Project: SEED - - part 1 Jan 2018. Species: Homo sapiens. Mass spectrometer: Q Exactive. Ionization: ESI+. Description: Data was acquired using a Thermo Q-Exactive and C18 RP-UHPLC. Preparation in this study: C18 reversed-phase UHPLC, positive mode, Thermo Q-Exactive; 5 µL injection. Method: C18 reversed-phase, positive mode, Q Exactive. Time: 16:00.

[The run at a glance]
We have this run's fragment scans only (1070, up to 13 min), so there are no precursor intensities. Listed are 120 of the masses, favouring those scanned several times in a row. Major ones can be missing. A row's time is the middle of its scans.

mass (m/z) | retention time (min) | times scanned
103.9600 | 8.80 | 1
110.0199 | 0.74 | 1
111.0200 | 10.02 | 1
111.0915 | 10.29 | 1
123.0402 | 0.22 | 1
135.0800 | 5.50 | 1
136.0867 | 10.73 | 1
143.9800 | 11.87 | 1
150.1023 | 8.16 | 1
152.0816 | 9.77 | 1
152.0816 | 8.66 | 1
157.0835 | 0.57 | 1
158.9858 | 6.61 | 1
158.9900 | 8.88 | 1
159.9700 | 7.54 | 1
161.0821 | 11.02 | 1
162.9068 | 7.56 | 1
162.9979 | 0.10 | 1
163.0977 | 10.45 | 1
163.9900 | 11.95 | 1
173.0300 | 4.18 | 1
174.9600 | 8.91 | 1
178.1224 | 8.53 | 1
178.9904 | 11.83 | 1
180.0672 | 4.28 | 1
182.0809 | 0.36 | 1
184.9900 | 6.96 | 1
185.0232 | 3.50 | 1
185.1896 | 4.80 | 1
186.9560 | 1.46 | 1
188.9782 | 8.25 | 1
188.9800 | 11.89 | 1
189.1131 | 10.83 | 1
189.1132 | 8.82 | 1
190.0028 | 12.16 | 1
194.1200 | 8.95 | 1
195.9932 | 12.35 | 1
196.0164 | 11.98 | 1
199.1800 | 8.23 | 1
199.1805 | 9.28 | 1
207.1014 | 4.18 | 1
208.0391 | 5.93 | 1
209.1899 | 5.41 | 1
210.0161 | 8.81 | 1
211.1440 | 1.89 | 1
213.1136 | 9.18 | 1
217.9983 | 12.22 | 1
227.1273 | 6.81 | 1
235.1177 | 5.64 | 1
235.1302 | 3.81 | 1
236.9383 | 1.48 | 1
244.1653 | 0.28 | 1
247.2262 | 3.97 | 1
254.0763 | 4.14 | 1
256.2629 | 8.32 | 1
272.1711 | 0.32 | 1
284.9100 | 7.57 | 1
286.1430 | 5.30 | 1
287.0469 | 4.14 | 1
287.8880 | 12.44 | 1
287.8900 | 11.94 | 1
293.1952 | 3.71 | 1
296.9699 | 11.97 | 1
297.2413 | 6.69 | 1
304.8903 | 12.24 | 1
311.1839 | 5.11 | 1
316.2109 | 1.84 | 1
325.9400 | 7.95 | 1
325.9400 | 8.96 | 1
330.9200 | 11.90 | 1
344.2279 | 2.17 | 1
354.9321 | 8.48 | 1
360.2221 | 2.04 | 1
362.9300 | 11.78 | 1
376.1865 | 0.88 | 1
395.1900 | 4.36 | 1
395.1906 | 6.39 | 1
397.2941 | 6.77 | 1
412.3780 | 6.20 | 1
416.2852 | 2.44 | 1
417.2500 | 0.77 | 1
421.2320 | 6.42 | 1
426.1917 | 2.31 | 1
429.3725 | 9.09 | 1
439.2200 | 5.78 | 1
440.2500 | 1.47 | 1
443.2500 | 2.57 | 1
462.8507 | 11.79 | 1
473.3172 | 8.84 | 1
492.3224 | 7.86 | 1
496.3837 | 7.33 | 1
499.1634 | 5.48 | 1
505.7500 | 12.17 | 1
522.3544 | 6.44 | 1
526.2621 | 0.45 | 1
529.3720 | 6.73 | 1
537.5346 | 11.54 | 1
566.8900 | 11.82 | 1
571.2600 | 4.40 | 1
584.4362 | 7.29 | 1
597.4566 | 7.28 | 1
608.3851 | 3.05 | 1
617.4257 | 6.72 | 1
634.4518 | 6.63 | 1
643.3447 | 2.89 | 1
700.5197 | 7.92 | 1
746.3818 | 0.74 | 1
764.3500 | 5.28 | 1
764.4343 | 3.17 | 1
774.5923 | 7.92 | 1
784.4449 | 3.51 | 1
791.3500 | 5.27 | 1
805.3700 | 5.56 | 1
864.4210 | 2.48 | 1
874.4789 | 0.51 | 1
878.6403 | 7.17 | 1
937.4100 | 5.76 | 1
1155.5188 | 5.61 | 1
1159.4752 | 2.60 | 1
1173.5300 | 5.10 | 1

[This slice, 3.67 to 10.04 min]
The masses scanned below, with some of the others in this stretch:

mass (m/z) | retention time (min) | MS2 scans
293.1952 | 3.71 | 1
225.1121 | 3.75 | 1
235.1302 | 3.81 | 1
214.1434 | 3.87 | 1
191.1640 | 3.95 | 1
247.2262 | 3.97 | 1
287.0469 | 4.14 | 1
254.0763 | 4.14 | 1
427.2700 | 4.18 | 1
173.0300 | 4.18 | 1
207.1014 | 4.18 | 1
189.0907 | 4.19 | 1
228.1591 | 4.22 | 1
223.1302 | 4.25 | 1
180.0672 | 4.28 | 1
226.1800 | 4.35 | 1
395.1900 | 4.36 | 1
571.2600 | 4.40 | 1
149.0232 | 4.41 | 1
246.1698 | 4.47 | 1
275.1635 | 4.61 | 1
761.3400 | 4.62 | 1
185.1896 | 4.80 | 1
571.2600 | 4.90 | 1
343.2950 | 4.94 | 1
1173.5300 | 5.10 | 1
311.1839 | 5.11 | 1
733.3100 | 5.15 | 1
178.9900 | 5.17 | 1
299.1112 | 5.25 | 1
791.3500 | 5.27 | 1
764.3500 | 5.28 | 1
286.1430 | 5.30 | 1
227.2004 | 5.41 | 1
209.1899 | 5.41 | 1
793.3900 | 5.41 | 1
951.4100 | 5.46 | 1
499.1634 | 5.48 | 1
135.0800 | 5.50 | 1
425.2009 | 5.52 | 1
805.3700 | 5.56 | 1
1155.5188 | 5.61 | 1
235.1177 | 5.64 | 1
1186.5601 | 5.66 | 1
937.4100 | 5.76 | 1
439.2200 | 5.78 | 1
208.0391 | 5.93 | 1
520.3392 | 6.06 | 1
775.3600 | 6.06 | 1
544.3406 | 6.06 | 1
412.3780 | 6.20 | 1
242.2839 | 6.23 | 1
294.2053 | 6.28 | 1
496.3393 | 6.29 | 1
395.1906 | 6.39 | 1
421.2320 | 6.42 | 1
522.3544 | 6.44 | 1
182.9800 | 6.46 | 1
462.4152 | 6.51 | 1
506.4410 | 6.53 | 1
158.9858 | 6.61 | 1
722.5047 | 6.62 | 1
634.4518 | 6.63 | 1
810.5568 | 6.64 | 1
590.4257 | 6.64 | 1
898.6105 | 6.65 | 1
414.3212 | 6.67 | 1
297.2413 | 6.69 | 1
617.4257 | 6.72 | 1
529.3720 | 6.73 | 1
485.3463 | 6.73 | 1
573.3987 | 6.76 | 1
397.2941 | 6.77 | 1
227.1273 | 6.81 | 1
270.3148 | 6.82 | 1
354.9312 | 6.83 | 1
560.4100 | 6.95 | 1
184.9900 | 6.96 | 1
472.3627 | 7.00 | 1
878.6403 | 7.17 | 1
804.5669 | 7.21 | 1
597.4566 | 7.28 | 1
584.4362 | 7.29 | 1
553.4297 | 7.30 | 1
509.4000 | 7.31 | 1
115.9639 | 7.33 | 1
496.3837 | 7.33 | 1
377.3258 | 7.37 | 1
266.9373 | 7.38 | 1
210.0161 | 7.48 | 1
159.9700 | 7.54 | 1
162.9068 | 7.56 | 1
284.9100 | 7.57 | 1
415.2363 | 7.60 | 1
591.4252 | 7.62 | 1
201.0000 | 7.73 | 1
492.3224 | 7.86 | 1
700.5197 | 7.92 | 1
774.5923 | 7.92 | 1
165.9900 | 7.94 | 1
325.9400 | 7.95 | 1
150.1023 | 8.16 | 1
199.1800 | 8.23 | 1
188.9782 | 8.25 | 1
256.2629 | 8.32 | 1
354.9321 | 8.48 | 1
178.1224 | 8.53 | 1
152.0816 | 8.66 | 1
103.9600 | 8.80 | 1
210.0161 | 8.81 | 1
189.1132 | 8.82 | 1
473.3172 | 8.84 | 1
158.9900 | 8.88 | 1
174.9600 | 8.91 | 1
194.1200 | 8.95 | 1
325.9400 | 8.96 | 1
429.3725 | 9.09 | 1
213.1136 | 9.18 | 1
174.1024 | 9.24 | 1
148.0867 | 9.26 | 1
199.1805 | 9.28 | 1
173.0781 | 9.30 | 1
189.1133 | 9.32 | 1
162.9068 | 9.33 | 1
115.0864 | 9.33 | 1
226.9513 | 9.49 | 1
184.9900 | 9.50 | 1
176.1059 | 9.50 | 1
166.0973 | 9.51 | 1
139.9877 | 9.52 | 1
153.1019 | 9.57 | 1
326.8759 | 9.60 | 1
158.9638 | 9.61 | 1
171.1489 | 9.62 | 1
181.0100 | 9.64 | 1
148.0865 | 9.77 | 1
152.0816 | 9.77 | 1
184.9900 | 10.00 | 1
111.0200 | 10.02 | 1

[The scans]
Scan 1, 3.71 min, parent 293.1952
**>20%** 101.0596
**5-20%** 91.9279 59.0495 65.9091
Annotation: Ion formula C14H29O6+; adduct and structure open.
Assigned peaks:
  59.0495 C3H7O+
  101.0596 C5H9O2+ (C9H20O4 lost)
Structure candidates for C14H28O6 [M+H]+, most likely first:
  CC(=O)OC(C)COC(C)COC(C)COC(C)CO (in silico) (0.06)
  CCOCCOCC(C)OCCOCCCC(=O)OC (0.04)
  none of these (0.90)

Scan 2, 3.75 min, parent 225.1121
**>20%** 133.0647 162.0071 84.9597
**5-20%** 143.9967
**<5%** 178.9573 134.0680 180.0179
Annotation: Likely formula C12H16O4 ([M+H]+, ion C12H17O4+). Class: Benzene and substituted derivatives.
Assigned peaks:
  133.0647 C9H9O+ (C3H8O3 lost)
Structure candidates for C12H16O4 [M+H]+, most likely first:
  2,3-dihydroxypropyl 4-ethylbenzoate, CCc1ccc(C(=O)OCC(O)CO)cc1 (0.19)
  1,3-dihydroxypropan-2-yl 4-ethylbenzoate, CCc1ccc(C(=O)OC(CO)CO)cc1 (0.05)
  none of these (0.76)

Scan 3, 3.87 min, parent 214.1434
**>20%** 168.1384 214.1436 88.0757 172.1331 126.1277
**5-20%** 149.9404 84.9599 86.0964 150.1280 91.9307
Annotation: Likely formula C11H19NO3 ([M+H]+, ion C11H20NO3+). Class: Carboxylic acids and derivatives. A better scan would help confirm this.
Assigned peaks:
  86.0964 C5H12N+ (C6H8O3 lost)
  88.0757 C4H10NO+ (C7H10O2 lost)
  126.1277 C8H16N+ (C3H4O3 lost)
  150.1280 C10H16N+ (CH2O2 + H2O lost)
  168.1384 C10H18NO+ (CH2O2 lost)
  172.1331 C9H18NO2+ (C2H2O lost)
  214.1436 C11H20NO3+ precursor

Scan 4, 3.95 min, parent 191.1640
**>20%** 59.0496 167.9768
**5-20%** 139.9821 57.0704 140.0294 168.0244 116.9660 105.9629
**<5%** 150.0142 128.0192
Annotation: Likely formula C10H22O3 ([M+H]+, ion C10H23O3+). Class: Organooxygen compounds.
Assigned peaks:
  57.0704 C4H9+ (C6H14O3 lost)
  59.0496 C3H7O+ (C7H16O2 lost)
Structure candidates for C10H22O3 [M+H]+, most likely first:
  1-(1-butoxypropan-2-yloxy)propan-2-ol, CCCCOCC(C)OCC(C)O (0.21)
  3-(3-butoxypropoxy)propan-1-ol, CCCCOCCCOCCCO (in silico) (0.05)
  2-(2-butoxypropoxy)propan-1-ol, CCCCOC(C)COC(C)CO (0.04)
  none of these (0.70)

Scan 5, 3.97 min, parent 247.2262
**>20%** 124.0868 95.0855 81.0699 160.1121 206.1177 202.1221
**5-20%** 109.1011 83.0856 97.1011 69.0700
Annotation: Ion formula C14H31O3+; adduct and structure open. A better scan would help confirm this.

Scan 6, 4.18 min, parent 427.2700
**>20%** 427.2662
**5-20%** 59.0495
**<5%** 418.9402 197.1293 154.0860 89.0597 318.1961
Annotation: Low-mass fragments fit 154.0860 C8H12NO2+, 89.0597 C4H9O2+, 59.0495 C3H7O+.

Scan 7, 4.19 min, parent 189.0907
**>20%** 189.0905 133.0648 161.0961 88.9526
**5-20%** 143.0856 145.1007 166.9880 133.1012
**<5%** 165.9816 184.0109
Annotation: Ion formula C12H13O2+; adduct and structure open.
Assigned peaks:
  133.0648 C9H9O+ (C3H4O lost)
  133.1012 C10H13+ (C2O2 lost)
  143.0856 C11H11+ (CH2O2 lost)
  145.1007 C11H13+ (CO2 lost)
  161.0961 C11H13O+ (CO lost)
  189.0905 C12H13O2+ precursor

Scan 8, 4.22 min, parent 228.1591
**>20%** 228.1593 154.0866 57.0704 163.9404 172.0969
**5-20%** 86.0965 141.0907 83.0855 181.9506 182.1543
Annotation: Ion formula C12H22NO3+; adduct and structure open.
Assigned peaks:
  57.0704 C4H9+ (C8H13NO3 lost)
  83.0855 C6H11+ (C6H11NO3 lost)
  86.0965 C5H12N+ (C7H10O3 lost)
  141.0907 C8H13O2+ (C4H9NO lost)
  154.0866 C8H12NO2+ (C4H10O lost)
  172.0969 C8H14NO3+ (C4H8 lost)
  182.1543 C11H20NO+ (CH2O2 lost)
  228.1593 C12H22NO3+ precursor

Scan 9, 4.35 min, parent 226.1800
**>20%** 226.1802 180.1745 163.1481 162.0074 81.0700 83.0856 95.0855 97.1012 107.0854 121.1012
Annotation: Ion formula C13H24NO2+; adduct and structure open.
Assigned peaks:
  81.0700 C6H9+ (C7H15NO2 lost)
  83.0856 C6H11+ (C7H13NO2 lost)
  95.0855 C7H11+ (C6H13NO2 lost)
  97.1012 C7H13+ (C6H11NO2 lost)
  107.0854 C8H11+ (C5H13NO2 lost)
  121.1012 C9H13+ (C4H11NO2 lost)
  163.1481 C12H19+ (CH5NO2 lost)
  180.1745 C12H22N+ (CH2O2 lost)
  226.1802 C13H24NO2+ precursor
Structure candidates, most likely first:
  13-amino-13-oxotridecanoic acid, NC(=O)CCCCCCCCCCCC(=O)O as [M+H-H2O]+ (in silico) (0.07)
  12-cyanododecanoic acid, N#CCCCCCCCCCCCC(=O)O as [M+H]+ (0.04)
  none of these (0.89)

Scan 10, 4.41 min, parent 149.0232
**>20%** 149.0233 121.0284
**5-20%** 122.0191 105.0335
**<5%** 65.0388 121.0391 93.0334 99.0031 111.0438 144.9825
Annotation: Ion formula C8H5O3+; adduct and structure open.
Assigned peaks:
  65.0388 C5H5+ (C3O3 lost)
  93.0334 C6H5O+ (C2O2 lost)
  105.0335 C7H5O+ (CO2 lost)
  121.0284 C7H5O2+ (CO lost)
  149.0233 C8H5O3+ precursor

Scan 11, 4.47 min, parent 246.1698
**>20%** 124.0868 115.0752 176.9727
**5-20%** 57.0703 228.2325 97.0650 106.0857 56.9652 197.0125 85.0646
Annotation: Best ion formula, uncertain: C12H24NO4+.

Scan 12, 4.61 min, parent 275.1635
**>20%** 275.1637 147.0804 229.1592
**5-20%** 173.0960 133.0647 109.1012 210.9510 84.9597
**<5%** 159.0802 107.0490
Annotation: Ion formula C17H23O3+; adduct and structure open. Class: Prenol lipids.
Assigned peaks:
  107.0490 C7H7O+ (C10H16O2 lost)
  109.1012 C8H13+ (C9H10O3 lost)
  133.0647 C9H9O+ (C8H14O2 lost)
  147.0804 C10H11O+ (C7H12O2 lost)
  159.0802 C11H11O+ (C6H12O2 lost)
  173.0960 C12H13O+ (C5H10O2 lost)
  229.1592 C16H21O+ (CH2O2 lost)
  275.1637 C17H23O3+ precursor

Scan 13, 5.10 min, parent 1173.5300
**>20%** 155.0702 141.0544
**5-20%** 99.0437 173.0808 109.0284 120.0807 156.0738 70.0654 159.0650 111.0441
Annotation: Low-mass fragments fit 155.0702 C8H11O3+, 141.0544 C7H9O3+, 120.0807 C8H10N+, 111.0441 C6H7O2+, 109.0284 C6H5O2+, 99.0437 C5H7O2+, 70.0654 C4H8N+.

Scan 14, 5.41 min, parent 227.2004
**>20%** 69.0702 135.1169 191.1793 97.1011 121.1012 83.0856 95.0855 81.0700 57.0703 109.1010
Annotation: Ion formula C14H27O2+; adduct and structure open.
Assigned peaks:
  57.0703 C4H9+ (C10H18O2 lost)
  69.0702 C5H9+ (C9H18O2 lost)
  81.0700 C6H9+ (C8H18O2 lost)
  83.0856 C6H11+ (C8H16O2 lost)
  95.0855 C7H11+ (C7H16O2 lost)
  97.1011 C7H13+ (C7H14O2 lost)
  109.1010 C8H13+ (C6H14O2 lost)
  121.1012 C9H13+
  191.1793 C14H23+ (2 H2O lost)

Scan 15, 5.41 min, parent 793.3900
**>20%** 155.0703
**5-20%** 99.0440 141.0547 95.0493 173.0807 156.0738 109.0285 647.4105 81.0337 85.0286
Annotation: Low-mass fragments fit 155.0703 C8H11O3+, 141.0547 C7H9O3+, 109.0285 C6H5O2+, 99.0440 C5H7O2+, 95.0493 C6H7O+, 85.0286 C4H5O2+, 81.0337 C5H5O+.

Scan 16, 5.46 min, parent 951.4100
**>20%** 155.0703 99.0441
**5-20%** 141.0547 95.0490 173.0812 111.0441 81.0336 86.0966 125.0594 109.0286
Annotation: Low-mass fragments fit 155.0703 C8H11O3+, 141.0547 C7H9O3+, 125.0594 C7H9O2+, 111.0441 C6H7O2+, 109.0286 C6H5O2+, 99.0441 C5H7O2+, 95.0490 C6H7O+, 86.0966 C5H12N+, 81.0336 C5H5O+.

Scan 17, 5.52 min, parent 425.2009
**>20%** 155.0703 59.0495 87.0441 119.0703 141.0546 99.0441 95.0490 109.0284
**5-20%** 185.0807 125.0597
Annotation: Best ion formula, uncertain: C18H33O11+.
Assigned peaks:
  59.0495 C3H7O+
  87.0441 C4H7O2+
  95.0490 C6H7O+
  99.0441 C5H7O2+
  109.0284 C6H5O2+
  119.0703 C5H11O3+
  125.0597 C7H9O2+
  141.0546 C7H9O3+
  155.0703 C8H11O3+
  185.0807 C9H13O4+

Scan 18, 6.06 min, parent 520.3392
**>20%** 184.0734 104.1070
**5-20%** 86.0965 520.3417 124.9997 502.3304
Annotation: LPC 18:2, C26H50NO7P, [M+H]+; lysophosphatidylcholine by its class-specific fragments. Double-bond position and branching are not determined.
Assigned peaks:
  86.0965 C5H12N+
  104.1070 C5H14NO+
  124.9997 C2H6O4P+
  184.0734 C5H15NO4P+
  502.3304 C26H49NO6P+ (H2O lost)
  520.3417 C26H51NO7P+ precursor

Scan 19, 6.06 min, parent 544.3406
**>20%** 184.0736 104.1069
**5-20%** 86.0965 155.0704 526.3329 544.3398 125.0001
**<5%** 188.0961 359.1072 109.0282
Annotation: Level 3: LPC 20:4 | C28H50NO7P | [M+H]+. Double-bond position and branching are not determined.
Assigned peaks:
  86.0965 C5H12N+
  104.1069 C5H14NO+
  125.0001 C2H6O4P+
  155.0704 C8H11O3+
  184.0736 C5H15NO4P+
  544.3398 C28H51NO7P+ precursor

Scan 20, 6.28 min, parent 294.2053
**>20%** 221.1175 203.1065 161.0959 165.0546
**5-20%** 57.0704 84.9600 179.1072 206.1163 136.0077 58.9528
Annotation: Ion formula C17H28NO3+; adduct and structure open.
Assigned peaks:
  57.0704 C4H9+
  161.0959 C11H13O+ (C6H15NO2 lost)
  165.0546 C9H9O3+ (C8H19N lost)
  179.1072 C11H15O2+ (C6H13NO lost)
  221.1175 C13H17O3+ (C4H11N lost)

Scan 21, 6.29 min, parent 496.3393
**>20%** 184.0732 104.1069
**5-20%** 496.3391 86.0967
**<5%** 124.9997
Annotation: lysophosphatidylcholine; LPC 16:0; C24H50NO7P; [M+H]+. The spectrum gives chain length, not branching or attachment site.
Assigned peaks:
  86.0967 C5H12N+
  104.1069 C5H14NO+
  124.9997 C2H6O4P+
  184.0732 C5H15NO4P+
  496.3391 C24H51NO7P+ precursor

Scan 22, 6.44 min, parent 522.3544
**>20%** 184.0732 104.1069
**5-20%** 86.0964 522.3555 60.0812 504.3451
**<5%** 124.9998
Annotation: LPC 18:1, C26H52NO7P, [M+H]+; lysophosphatidylcholine by its class-specific fragments.
Assigned peaks:
  60.0812 C3H10N+
  86.0964 C5H12N+
  104.1069 C5H14NO+
  124.9998 C2H6O4P+
  184.0732 C5H15NO4P+
  504.3451 C26H51NO6P+ (H2O lost)
  522.3555 C26H53NO7P+ precursor

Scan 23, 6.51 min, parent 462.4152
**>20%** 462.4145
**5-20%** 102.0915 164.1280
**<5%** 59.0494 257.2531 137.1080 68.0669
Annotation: Ranked ion formulas (unconfirmed): C26H56NO5+, score 0.58. Under C26H56NO5+: assigned ions: 164.1280 C7H18NO3+, 59.0494 C3H7O+.

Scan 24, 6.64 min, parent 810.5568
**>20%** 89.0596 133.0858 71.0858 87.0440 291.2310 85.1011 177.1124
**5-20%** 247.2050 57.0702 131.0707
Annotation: Likely formula C41H76O14 ([M+NH4]+, ion C41H80NO14+). Class: Phenol ethers.
Assigned peaks:
  57.0702 C4H9+
  71.0858 C5H11+
  85.1011 C6H13+
  87.0440 C4H7O2+
  89.0596 C4H9O2+
  131.0707 C6H11O3+
  133.0858 C6H13O3+
  177.1124 C8H17O4+
  247.2050 C17H27O+
  291.2310 C19H31O2+
Structure candidates for C41H76O14 [M+NH4]+, most likely first:
  CCCCCCCCCc1ccc(OCCOCCOCCOCCOCCOCCOCCOCCOCCOCCOCCOCCOCCO)cc1 (0.46)
  CCCCCCC(C)(C)c1ccc(OCCOCCOCCOCCOCCOCCOCCOCCOCCOCCOCCOCCOCCO)cc1 (0.07)
  CCC(C)CCC(CC)c1ccc(OCCOCCOCCOCCOCCOCCOCCOCCOCCOCCOCCOCCOCCO)cc1 (0.05)
  CCCCCC(C)(CC)c1ccc(OCCOCCOCCOCCOCCOCCOCCOCCOCCOCCOCCOCCOCCO)cc1 (0.04)
  none of these (0.38)

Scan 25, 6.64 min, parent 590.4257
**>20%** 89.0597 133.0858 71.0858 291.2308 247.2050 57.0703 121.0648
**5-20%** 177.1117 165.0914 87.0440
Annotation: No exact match. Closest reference: Nonoxynol-9, CCCCCCCCCc1ccc(OCCOCCOCCOCCOCCOCCOCCOCCOCCO)cc1 ([M+NH4]+ 634.4525), shifted by -44.0262 (-C2H4O). That gives C31H56O9 ([M+NH4]+).
Assigned peaks:
  57.0703 C4H9+
  71.0858 C5H11+
  87.0440 C4H7O2+
  121.0648 C8H9O+
  165.0914 C10H13O2+
  247.2050 C17H27O+
  291.2308 C19H31O2+

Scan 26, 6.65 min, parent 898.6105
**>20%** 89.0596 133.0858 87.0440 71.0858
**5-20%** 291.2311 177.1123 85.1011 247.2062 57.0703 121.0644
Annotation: Tentatively CCCCCCCCCc1ccc(OCCOCCOCCOCCOCCOCCOCCOCCOCCOCCOCCOCCOCCOCCOCCO)cc1 or a related isomer (C45H84O16, [M+NH4]+). Class: Phenol ethers.
Assigned peaks:
  57.0703 C4H9+
  71.0858 C5H11+
  85.1011 C6H13+
  87.0440 C4H7O2+
  89.0596 C4H9O2+
  121.0644 C8H9O+
  133.0858 C6H13O3+
  177.1123 C8H17O4+
  247.2062 C17H27O+
  291.2311 C19H31O2+
Structure candidates for C45H84O16 [M+NH4]+, most likely first:
  CCCCCCCCCc1ccc(OCCOCCOCCOCCOCCOCCOCCOCCOCCOCCOCCOCCOCCOCCOCCO)cc1 (0.38)
  CCCCCCCCCc1ccccc1OCCOCCOCCOCCOCCOCCOCCOCCOCCOCCOCCOCCOCCOCCOCCO (0.06)
  CCC(C)CCC(CC)c1ccc(OCCOCCOCCOCCOCCOCCOCCOCCOCCOCCOCCOCCOCCOCCOCCO)cc1 (0.04)
  CCCCCCC(C)(C)c1ccc(OCCOCCOCCOCCOCCOCCOCCOCCOCCOCCOCCOCCOCCOCCOCCO)cc1 (0.04)
  CCCCCC(C)(CC)c1ccc(OCCOCCOCCOCCOCCOCCOCCOCCOCCOCCOCCOCCOCCOCCOCCO)cc1 (0.03)
  none of these (0.45)

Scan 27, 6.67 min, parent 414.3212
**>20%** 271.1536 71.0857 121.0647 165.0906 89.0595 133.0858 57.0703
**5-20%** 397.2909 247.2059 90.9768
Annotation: Ion formula C23H44NO5+; adduct and structure open.
Assigned peaks:
  57.0703 C4H9+
  71.0857 C5H11+
  121.0647 C8H9O+
  165.0906 C10H13O2+
  271.1536 C14H23O5+ (C9H21N lost)

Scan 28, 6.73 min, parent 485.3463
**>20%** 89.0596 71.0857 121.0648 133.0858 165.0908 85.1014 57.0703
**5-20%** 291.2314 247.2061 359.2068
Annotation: Tentatively CCCCCCCCCc1ccc(OCCOCCOCCOCCOCCOCCO)cc1 or a related isomer (C27H48O7, [M+H]+). Class: Phenol ethers.
Assigned peaks:
  57.0703 C4H9+
  71.0857 C5H11+
  85.1014 C6H13+
  121.0648 C8H9O+
  165.0908 C10H13O2+
  247.2061 C17H27O+
  291.2314 C19H31O2+ (C8H18O5 lost)
  359.2068 C18H31O7+ (C9H18 lost)
Structure candidates for C27H48O7 [M+H]+, most likely first:
  CCCCCCCCCc1ccc(OCCOCCOCCOCCOCCOCCO)cc1 (0.32)
  CCCCCCC(C)(C)c1ccc(OCCOCCOCCOCCOCCOCCO)cc1 (0.12)
  CCC(C)CCC(CC)c1ccc(OCCOCCOCCOCCOCCOCCO)cc1 (0.04)
  none of these (0.52)

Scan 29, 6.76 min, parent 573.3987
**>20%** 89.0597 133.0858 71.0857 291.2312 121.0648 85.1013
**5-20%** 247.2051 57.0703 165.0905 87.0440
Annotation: Tentatively CCCCCCCCCc1ccc(OCCOCCOCCOCCOCCOCCOCCOCCO)cc1 or a related isomer (C31H56O9, [M+H]+). Class: Phenol ethers.
Assigned peaks:
  57.0703 C4H9+
  71.0857 C5H11+
  85.1013 C6H13+
  87.0440 C4H7O2+
  121.0648 C8H9O+
  165.0905 C10H13O2+
  247.2051 C17H27O+
  291.2312 C19H31O2+
Structure candidates for C31H56O9 [M+H]+, most likely first:
  CCCCCCCCCc1ccc(OCCOCCOCCOCCOCCOCCOCCOCCO)cc1 (0.36)
  CCCCCCC(C)(C)c1ccc(OCCOCCOCCOCCOCCOCCOCCOCCO)cc1 (0.04)
  CCCCC(CCCC)c1ccc(OCCOCCOCCOCCOCCOCCOCCOCCO)cc1 (0.03)
  none of these (0.57)

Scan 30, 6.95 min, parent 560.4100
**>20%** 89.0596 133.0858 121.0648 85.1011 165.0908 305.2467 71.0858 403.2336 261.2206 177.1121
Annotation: Low-mass fragments fit 133.0858 C6H13O3+, 121.0648 C8H9O+, 89.0596 C4H9O2+, 85.1011 C6H13+, 71.0858 C5H11+.

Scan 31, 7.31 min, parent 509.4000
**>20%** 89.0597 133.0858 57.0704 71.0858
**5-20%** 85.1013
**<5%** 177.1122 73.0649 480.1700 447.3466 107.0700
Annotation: Low-mass fragments fit 133.0858 C6H13O3+, 89.0597 C4H9O2+, 85.1013 C6H13+, 71.0858 C5H11+, 57.0704 C4H9+.

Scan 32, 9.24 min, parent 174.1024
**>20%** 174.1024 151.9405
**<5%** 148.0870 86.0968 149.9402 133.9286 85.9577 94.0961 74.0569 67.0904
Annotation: Low-mass fragments fit 148.0870 C8H10N3+.

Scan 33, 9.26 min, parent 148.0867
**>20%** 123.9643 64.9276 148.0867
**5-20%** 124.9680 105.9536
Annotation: Best ion formula, uncertain: C8H10N3+. Possibly formed in the source. Some main peaks are unassigned, so the spectrum may be mixed.

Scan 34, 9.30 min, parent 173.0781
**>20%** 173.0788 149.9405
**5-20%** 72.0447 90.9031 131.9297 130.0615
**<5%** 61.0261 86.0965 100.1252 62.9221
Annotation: Reads as inorganic or metal-containing ion. A better scan would help confirm this.

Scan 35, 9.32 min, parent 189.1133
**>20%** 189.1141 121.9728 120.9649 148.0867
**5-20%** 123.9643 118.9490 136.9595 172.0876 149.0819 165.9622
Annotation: Ion formula C10H13N4+; adduct and structure open.

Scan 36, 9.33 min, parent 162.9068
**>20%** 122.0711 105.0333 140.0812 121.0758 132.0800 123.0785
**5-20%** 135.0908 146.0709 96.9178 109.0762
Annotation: Not annotated.

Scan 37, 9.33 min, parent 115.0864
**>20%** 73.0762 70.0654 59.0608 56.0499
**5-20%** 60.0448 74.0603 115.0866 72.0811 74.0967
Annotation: Likely formula C5H10N2O ([M+H]+, ion C5H11N2O+).
Assigned peaks:
  56.0499 C3H6N+ (C2H5NO lost)
  59.0608 C2H7N2+ (C3H4O lost)
  60.0448 C2H6NO+ (C3H5N lost)
  70.0654 C4H8N+ (CH3NO lost)
  72.0811 C4H10N+ (HNCO lost)
  73.0762 C3H9N2+ (C2H2O lost)
  74.0603 C3H8NO+ (C2H3N lost)
  115.0866 C5H11N2O+ precursor
Structure candidates for C5H10N2O [M+H]+, most likely first:
  N-(1-aminopropylidene)acetamide, CCC(N)=NC(C)=O (0.08)
  N-ethanimidoyl-N-methylacetamide, CC(=N)N(C)C(C)=O (0.05)
  none of these (0.87)

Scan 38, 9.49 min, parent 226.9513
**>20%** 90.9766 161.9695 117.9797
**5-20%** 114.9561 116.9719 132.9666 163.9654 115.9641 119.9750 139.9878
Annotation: Reads as salt cluster ion.

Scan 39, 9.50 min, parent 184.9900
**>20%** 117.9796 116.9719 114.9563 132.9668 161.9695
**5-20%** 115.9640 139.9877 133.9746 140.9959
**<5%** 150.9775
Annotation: Reads as inorganic or metal-containing ion.

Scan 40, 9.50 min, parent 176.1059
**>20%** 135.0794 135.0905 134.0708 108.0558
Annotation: Best ion formula, uncertain: C11H14NO+. A better scan would help confirm this.

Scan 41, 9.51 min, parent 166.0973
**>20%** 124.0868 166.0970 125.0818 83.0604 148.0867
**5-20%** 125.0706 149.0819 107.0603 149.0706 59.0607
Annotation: Likely formula C8H11N3O ([M+H]+, ion C8H12N3O+).
Assigned peaks:
  59.0607 C2H7N2+ (C6H5NO lost)
  83.0604 C4H7N2+ (C4H5NO lost)
  107.0603 C6H7N2+ (C2H5NO lost)
  124.0868 C6H10N3+ (C2H2O lost)
  125.0706 C6H9N2O+ (C2H3N lost)
  148.0867 C8H10N3+ (H2O lost)
  149.0706 C8H9N2O+ (NH3 lost)
  166.0970 C8H12N3O+ precursor
Structure candidates for C8H11N3O [M+H]+, most likely first:
  N-(2,5-dimethylpyrimidin-4-yl)acetamide, CC(=O)Nc1nc(C)ncc1C (in silico) (0.09)
  CC(=O)Nc1cnc(C)nc1C (in silico) (0.04)
  CC(=O)Nc1nc(C)cnc1C (in silico) (0.04)
  none of these (0.83)

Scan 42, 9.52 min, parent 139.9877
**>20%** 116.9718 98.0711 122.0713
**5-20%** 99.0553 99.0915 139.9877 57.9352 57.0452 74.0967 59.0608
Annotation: Probably not a sample metabolite as such: nickel adduct ion, NiC4H6N2+.

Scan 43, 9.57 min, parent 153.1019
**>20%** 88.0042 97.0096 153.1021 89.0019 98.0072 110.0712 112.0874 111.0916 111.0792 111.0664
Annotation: Precursor loses C2H2O to 111.0916. Low-mass fragments fit 111.0916 C6H11N2+, 111.0664 C4H7N4+, 110.0712 C5H8N3+.

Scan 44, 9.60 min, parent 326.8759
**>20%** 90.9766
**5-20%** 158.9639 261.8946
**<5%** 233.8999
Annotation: Probably not a sample metabolite as such: salt cluster ion, C2H6O6Cl2Na4K+.

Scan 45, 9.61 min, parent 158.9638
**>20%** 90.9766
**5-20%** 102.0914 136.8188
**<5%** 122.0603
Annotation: Reads as salt cluster ion.

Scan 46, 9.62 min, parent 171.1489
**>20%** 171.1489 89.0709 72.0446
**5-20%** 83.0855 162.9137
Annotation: Likely formula C9H18N2O ([M+H]+, ion C9H19N2O+).
Assigned peaks:
  72.0446 C3H6NO+ (C6H13N lost)
  83.0855 C6H11+ (C3H8N2O lost)
  89.0709 C3H9N2O+ (C6H10 lost)
  171.1489 C9H19N2O+ precursor
Structure candidates for C9H18N2O [M+H]+, most likely first:
  3-Cyclohexyl-1,1-dimethylurea, CN(C)C(=O)NC1CCCCC1 (0.28)
  none of these (0.72)

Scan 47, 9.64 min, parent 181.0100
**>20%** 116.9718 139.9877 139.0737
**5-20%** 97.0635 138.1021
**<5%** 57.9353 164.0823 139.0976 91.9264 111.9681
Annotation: Reads as inorganic or metal-containing ion. A better scan would help confirm this.

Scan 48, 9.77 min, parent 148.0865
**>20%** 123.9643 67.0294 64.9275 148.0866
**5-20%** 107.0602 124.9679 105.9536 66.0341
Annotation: Best ion formula, uncertain: C8H10N3+. Some main peaks are unassigned, so the spectrum may be mixed.

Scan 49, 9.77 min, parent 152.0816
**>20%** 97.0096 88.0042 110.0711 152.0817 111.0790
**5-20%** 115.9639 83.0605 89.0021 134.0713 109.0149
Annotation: Best ion formula, uncertain: C7H10N3O+. A better scan would help confirm this.

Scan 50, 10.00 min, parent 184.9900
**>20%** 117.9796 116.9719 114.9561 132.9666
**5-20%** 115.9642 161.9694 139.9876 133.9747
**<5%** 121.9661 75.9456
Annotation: Reads as inorganic or metal-containing ion.

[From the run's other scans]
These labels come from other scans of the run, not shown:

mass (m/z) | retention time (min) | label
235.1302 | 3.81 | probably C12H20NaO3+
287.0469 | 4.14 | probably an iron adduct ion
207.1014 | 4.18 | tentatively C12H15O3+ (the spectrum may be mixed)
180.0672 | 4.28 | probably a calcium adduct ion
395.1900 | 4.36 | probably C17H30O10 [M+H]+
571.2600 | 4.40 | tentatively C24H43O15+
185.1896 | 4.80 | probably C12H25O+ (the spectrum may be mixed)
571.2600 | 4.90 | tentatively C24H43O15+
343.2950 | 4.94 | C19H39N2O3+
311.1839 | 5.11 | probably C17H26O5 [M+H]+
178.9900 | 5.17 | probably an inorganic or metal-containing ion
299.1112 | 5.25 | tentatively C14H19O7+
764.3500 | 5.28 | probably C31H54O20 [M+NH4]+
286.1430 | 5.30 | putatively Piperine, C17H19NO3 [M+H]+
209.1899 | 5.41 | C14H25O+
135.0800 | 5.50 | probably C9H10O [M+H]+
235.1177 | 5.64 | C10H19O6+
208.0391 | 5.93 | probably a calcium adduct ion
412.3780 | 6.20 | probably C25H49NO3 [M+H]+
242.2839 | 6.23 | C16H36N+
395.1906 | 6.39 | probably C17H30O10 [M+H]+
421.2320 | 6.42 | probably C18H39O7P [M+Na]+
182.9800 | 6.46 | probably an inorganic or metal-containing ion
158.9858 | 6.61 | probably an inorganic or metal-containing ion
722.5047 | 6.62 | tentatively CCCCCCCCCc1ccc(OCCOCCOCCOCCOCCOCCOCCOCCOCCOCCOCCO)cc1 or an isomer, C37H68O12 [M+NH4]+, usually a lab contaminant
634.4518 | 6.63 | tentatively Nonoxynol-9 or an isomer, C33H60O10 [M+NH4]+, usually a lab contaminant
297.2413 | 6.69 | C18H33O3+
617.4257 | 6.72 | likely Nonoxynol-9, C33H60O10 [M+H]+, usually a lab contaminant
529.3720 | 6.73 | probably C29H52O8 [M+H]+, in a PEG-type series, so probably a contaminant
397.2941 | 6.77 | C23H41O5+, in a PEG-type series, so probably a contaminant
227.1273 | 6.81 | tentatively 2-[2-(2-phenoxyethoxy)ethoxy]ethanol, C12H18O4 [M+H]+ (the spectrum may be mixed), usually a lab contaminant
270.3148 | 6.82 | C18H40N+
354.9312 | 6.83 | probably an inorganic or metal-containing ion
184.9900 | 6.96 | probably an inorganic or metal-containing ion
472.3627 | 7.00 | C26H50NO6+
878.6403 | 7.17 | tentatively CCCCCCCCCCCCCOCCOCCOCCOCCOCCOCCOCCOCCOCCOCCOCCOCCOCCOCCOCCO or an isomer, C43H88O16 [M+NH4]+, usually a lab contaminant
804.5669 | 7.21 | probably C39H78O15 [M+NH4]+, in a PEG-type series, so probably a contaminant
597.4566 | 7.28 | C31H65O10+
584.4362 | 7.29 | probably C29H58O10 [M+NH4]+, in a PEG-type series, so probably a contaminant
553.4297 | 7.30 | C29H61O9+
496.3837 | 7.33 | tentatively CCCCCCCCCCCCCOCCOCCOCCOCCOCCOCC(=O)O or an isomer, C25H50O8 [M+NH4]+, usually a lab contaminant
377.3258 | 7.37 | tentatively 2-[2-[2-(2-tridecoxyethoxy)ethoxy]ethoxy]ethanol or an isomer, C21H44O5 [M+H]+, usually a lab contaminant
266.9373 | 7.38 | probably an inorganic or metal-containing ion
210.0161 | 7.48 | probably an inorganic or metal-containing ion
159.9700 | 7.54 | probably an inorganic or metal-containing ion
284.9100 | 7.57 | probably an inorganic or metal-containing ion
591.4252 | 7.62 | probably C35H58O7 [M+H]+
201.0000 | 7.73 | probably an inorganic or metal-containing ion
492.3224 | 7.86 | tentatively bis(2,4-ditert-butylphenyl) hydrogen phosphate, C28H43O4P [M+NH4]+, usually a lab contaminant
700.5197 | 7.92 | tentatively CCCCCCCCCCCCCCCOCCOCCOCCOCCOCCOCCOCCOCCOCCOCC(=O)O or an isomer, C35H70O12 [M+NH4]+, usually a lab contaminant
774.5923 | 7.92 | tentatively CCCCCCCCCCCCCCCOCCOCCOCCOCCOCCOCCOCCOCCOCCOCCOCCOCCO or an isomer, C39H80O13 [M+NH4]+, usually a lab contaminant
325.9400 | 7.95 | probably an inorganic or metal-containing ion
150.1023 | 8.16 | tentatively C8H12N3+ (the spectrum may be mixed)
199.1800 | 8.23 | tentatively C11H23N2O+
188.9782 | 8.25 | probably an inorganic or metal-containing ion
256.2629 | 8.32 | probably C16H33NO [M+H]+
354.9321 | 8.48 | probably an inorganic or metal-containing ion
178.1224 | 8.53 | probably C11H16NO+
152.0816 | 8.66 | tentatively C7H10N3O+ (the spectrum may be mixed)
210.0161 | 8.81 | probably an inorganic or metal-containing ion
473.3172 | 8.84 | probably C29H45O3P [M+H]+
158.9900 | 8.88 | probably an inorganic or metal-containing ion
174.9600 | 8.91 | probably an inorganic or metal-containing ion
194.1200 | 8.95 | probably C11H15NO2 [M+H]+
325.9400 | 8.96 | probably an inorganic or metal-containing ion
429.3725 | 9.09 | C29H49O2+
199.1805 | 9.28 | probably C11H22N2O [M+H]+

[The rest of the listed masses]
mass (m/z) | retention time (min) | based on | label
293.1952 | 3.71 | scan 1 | C14H29O6+
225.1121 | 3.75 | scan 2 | probably C12H16O4 [M+H]+
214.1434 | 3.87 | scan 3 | probably C11H19NO3 [M+H]+
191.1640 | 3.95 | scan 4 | probably C10H22O3 [M+H]+
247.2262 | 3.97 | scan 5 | probably C14H31O3+
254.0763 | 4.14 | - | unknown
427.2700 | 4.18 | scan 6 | unknown
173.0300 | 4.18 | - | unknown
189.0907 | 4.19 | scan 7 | C12H13O2+
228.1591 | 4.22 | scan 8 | C12H22NO3+
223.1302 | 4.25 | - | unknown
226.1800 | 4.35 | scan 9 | C13H24NO2+
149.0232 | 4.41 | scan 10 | C8H5O3+
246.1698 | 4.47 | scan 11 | tentatively C12H24NO4+
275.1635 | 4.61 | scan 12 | C17H23O3+
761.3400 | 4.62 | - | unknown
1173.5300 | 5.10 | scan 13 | unknown
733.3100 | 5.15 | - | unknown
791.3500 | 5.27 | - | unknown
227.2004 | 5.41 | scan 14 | C14H27O2+
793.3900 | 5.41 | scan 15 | unknown
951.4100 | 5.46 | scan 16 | unknown
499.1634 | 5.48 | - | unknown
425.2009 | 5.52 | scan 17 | tentatively C18H33O11+
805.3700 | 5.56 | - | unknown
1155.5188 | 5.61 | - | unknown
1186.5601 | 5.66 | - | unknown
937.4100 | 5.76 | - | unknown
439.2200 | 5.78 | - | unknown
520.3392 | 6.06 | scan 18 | LPC 18:2, C26H50NO7P [M+H]+
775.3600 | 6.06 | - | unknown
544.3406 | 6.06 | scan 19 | LPC 20:4, C28H50NO7P [M+H]+
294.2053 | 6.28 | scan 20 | C17H28NO3+
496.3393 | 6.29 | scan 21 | LPC 16:0, C24H50NO7P [M+H]+
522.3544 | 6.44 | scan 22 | LPC 18:1, C26H52NO7P [M+H]+
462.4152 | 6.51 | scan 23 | unknown
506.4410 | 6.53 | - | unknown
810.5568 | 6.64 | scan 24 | probably C41H76O14 [M+NH4]+
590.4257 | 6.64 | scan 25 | probably C31H56O9 [M+NH4]+, in a PEG-type series, so probably a contaminant
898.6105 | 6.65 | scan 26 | tentatively CCCCCCCCCc1ccc(OCCOCCOCCOCCOCCOCCOCCOCCOCCOCCOCCOCCOCCOCCOCCO)cc1 or an isomer, C45H84O16 [M+NH4]+, usually a lab contaminant
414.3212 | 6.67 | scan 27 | C23H44NO5+, in a PEG-type series, so probably a contaminant
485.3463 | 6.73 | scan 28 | tentatively CCCCCCCCCc1ccc(OCCOCCOCCOCCOCCOCCO)cc1 or an isomer, C27H48O7 [M+H]+, usually a lab contaminant
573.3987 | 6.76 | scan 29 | tentatively CCCCCCCCCc1ccc(OCCOCCOCCOCCOCCOCCOCCOCCO)cc1 or an isomer, C31H56O9 [M+H]+, usually a lab contaminant
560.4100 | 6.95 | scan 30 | unknown
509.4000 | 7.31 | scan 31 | unknown
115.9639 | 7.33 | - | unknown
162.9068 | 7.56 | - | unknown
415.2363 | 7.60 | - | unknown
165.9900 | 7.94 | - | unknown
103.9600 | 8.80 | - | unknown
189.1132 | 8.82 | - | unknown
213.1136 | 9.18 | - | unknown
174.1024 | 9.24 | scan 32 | unknown
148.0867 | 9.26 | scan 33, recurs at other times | tentatively C8H10N3+ (the spectrum may be mixed) (perhaps background, or a peak's tail)
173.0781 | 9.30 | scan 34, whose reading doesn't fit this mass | unknown
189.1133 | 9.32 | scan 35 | probably C10H13N4+
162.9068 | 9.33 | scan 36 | unknown
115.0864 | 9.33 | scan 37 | probably C5H10N2O [M+H]+
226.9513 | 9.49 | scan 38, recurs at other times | probably a salt cluster ion (perhaps background, or a peak's tail)
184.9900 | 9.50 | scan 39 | probably an inorganic or metal-containing ion
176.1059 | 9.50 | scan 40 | tentatively C11H14NO+
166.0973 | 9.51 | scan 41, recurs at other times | probably C8H11N3O [M+H]+ (perhaps background, or a peak's tail)
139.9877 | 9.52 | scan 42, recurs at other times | probably a nickel adduct ion (perhaps background, or a peak's tail)
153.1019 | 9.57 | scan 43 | unknown
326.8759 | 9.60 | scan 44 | probably a salt cluster ion
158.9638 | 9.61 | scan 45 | probably a salt cluster ion
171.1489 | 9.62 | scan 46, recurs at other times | probably C9H18N2O [M+H]+ (perhaps background, or a peak's tail)
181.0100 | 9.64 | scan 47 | probably an inorganic or metal-containing ion
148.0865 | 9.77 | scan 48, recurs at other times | tentatively C8H10N3+ (the spectrum may be mixed) (perhaps background, or a peak's tail)
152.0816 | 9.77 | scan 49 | tentatively C7H10N3O+
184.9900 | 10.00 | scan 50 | probably an inorganic or metal-containing ion
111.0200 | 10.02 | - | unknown